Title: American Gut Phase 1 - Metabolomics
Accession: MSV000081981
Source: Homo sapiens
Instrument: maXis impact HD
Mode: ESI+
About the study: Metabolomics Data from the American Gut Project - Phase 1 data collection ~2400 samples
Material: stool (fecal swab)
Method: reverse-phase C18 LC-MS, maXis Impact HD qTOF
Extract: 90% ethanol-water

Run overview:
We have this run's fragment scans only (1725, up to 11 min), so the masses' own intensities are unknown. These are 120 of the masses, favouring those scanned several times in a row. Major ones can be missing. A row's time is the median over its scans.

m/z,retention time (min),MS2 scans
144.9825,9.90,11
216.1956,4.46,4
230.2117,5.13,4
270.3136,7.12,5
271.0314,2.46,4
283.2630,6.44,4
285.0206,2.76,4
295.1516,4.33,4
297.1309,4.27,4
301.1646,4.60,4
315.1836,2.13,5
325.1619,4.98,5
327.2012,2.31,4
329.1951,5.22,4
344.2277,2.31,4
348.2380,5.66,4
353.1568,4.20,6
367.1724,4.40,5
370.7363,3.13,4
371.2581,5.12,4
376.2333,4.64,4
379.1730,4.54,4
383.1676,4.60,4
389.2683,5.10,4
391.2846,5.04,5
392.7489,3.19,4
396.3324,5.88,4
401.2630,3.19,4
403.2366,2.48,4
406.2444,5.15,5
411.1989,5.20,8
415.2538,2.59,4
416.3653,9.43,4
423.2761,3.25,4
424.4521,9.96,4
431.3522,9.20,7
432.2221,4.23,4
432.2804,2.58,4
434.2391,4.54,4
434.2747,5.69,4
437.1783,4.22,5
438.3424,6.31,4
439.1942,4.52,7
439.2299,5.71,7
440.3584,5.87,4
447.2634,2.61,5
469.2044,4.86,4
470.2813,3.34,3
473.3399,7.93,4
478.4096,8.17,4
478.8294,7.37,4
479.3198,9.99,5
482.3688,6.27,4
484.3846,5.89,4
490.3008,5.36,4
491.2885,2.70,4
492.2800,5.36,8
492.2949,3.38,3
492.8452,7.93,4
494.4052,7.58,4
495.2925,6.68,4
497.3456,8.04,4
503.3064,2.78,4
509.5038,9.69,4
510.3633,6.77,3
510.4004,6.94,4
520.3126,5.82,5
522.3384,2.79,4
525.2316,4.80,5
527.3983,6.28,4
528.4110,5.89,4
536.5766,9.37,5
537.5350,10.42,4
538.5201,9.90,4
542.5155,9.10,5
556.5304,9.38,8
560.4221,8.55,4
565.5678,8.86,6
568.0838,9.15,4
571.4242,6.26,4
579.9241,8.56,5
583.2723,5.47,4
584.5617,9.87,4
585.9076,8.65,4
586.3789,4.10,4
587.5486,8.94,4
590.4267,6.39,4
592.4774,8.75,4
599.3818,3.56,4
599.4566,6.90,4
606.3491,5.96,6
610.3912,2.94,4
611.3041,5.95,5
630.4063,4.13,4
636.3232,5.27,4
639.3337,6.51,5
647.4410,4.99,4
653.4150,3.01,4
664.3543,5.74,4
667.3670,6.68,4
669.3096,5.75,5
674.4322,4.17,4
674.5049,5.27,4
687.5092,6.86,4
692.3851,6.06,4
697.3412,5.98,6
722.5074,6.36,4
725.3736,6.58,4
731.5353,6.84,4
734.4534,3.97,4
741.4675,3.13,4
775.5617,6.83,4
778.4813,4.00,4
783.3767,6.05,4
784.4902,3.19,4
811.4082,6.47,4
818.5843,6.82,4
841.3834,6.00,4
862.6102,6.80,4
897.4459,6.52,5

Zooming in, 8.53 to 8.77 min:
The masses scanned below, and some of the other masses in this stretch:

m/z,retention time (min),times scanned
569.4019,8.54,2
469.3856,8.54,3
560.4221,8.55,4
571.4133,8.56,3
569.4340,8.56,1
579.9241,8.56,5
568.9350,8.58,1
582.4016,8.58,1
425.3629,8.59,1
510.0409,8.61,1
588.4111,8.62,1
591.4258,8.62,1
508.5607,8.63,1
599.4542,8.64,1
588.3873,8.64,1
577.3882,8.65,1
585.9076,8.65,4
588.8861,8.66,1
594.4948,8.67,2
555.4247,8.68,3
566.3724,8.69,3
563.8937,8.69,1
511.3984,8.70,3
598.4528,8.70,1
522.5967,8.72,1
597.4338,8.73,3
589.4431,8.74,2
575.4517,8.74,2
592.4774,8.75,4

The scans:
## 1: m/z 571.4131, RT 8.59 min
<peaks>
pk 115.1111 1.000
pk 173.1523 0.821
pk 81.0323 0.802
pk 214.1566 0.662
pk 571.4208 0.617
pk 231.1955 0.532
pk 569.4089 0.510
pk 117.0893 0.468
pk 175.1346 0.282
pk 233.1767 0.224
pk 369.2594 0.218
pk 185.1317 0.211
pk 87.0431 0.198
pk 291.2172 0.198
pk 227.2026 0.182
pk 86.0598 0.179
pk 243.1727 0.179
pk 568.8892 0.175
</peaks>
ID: Fragments with one fitting formula: 87.0431 C4H7O2+, 86.0598 C4H8NO+.

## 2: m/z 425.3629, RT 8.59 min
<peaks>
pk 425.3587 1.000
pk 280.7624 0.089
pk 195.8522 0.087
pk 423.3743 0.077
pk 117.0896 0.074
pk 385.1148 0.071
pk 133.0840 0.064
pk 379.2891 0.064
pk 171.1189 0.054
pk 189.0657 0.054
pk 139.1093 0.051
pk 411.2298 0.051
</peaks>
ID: Ion formula probably C26H49O4+. A better scan would help confirm this.

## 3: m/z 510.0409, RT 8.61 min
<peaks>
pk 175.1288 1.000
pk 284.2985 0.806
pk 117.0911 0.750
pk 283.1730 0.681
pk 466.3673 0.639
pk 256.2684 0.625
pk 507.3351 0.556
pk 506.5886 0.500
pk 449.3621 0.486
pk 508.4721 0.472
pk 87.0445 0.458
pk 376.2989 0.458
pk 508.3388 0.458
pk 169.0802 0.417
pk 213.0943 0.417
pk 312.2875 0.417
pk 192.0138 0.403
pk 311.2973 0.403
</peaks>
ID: Fragments with one fitting formula: 117.0911 C6H13O2+, 87.0445 C4H7O2+.

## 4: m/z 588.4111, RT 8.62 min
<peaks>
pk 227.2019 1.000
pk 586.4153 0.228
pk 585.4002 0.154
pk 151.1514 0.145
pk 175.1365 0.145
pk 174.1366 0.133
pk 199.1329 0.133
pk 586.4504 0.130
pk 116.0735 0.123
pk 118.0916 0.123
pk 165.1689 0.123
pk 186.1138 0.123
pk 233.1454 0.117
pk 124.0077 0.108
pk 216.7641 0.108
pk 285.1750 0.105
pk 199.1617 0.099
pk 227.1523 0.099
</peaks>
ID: Ion formula probably C31H58NO9+. A better scan would help confirm this.

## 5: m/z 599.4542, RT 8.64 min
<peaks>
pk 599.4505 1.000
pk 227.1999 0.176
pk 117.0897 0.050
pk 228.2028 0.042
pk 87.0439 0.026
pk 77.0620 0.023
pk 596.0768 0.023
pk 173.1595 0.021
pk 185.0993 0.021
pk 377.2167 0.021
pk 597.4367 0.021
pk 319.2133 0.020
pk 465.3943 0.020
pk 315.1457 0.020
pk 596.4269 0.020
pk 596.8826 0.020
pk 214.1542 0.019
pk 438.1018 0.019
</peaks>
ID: Fragments with one fitting formula: 87.0439 C4H7O2+.

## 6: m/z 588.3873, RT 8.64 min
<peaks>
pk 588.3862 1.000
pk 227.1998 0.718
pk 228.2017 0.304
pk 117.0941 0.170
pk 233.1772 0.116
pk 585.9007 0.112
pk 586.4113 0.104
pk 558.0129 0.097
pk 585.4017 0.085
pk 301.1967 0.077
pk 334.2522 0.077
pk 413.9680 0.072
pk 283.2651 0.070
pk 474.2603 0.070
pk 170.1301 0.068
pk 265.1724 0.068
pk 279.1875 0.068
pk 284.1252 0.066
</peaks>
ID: Ion formula probably C34H54NO7+. A better scan would help confirm this.

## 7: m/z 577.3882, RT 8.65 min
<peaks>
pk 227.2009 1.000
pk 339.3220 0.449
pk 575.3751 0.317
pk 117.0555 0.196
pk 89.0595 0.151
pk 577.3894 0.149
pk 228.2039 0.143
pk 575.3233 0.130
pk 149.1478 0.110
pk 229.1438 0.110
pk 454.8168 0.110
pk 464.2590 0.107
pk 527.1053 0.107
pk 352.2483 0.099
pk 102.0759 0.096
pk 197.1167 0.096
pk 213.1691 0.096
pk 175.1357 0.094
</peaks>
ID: Fragments with one fitting formula: 89.0595 C4H9O2+.

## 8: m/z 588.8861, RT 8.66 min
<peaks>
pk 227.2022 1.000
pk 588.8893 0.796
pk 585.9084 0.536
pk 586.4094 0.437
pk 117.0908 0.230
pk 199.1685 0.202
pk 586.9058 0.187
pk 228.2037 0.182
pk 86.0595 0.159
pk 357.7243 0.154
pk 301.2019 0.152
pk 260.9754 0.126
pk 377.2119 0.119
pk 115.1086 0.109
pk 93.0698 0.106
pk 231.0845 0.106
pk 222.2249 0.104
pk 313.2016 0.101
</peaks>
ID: Fragments with one fitting formula: 93.0698 C7H9+, 86.0595 C4H8NO+.

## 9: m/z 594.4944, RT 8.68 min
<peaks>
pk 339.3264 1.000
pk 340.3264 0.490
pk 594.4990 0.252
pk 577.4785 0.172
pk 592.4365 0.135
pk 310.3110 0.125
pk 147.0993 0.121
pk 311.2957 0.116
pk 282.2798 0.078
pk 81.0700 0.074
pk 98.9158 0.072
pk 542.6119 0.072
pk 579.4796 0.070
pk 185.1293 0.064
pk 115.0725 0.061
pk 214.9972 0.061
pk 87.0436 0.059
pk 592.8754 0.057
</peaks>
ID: Ion formula probably C32H68NO8+. This ion alone may not settle the call. Much of the strong signal is not assigned to this ion.

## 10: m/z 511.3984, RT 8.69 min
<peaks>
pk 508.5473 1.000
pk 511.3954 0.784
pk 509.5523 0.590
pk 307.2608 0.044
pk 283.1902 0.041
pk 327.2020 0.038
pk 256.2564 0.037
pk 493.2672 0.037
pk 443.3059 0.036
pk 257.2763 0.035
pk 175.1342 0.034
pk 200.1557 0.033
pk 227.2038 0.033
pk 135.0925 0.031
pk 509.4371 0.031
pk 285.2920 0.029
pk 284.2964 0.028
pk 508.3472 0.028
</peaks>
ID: Ion formula probably C28H56NaO6+. A better scan would help confirm this. Much of the strong signal is not assigned to this ion.

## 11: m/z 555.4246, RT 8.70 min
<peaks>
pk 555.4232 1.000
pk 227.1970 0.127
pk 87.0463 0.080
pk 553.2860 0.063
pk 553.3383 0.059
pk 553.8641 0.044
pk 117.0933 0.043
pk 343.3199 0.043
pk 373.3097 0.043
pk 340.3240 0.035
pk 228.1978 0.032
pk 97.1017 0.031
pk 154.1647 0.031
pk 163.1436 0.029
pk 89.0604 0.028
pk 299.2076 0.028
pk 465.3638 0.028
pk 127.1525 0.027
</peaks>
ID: Ion formula probably C30H60NaO7+. A better scan would help confirm this.

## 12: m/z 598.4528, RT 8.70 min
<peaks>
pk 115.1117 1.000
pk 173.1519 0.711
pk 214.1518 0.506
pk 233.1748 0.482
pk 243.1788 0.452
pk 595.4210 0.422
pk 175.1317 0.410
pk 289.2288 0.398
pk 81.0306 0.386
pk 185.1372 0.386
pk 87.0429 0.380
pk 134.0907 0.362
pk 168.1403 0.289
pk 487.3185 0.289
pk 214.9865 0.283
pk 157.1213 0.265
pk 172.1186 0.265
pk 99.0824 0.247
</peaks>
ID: Ion formula probably C30H64NO10+. A better scan would help confirm this.

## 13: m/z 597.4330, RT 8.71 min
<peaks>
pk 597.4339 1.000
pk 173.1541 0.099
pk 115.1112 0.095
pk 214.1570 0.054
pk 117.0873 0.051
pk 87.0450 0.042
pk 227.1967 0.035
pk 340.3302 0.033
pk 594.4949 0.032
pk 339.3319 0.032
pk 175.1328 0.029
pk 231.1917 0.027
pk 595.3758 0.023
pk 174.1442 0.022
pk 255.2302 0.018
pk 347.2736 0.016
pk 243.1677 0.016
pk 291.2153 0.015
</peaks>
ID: Ion formula probably C32H62NaO8+. This ion alone may not settle the call.

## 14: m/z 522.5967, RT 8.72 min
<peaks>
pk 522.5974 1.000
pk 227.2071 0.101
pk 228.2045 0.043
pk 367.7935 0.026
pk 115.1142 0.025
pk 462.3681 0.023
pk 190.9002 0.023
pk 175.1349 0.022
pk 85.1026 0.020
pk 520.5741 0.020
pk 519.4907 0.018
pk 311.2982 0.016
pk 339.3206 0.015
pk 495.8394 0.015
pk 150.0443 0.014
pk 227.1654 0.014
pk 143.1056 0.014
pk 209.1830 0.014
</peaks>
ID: Ion formula probably C36H76N+.

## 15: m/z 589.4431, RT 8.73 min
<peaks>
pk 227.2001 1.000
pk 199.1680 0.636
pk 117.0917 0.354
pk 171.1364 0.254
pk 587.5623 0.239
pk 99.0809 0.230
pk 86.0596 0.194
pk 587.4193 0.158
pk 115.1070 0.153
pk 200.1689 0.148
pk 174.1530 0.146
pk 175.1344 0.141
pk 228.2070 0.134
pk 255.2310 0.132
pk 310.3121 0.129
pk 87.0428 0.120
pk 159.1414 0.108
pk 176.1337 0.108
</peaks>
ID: Ion formula probably C36H61O6+. A better scan would help confirm this. (p = 0.80).
Peak formulas, by exact mass: 99.0809 C6H11O+; 117.0917 C6H13O2+; 199.1680 C12H23O2+; 227.2001 C14H27O2+; 255.2310 C16H31O2+

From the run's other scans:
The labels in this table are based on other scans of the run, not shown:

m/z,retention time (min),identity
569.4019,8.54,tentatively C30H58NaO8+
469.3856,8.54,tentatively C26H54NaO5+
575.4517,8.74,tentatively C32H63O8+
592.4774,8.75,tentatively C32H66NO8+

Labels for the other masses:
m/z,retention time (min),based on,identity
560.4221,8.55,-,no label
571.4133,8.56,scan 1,no label
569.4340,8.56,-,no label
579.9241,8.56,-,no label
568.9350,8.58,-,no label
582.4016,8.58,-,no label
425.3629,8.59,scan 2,tentatively C26H49O4+
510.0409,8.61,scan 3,no label
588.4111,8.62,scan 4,tentatively C31H58NO9+
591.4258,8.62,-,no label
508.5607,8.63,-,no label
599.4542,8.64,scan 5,no label
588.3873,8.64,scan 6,tentatively C34H54NO7+
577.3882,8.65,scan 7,no label
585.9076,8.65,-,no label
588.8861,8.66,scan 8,no label
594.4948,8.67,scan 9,tentatively C32H68NO8+ (the spectrum may be mixed)
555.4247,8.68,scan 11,tentatively C30H60NaO7+
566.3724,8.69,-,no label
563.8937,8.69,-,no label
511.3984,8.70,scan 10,tentatively C28H56NaO6+ (the spectrum may be mixed)
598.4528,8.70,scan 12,tentatively C30H64NO10+
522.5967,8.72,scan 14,tentatively C36H76N+
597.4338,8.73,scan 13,tentatively C32H62NaO8+
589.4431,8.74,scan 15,tentatively C36H61O6+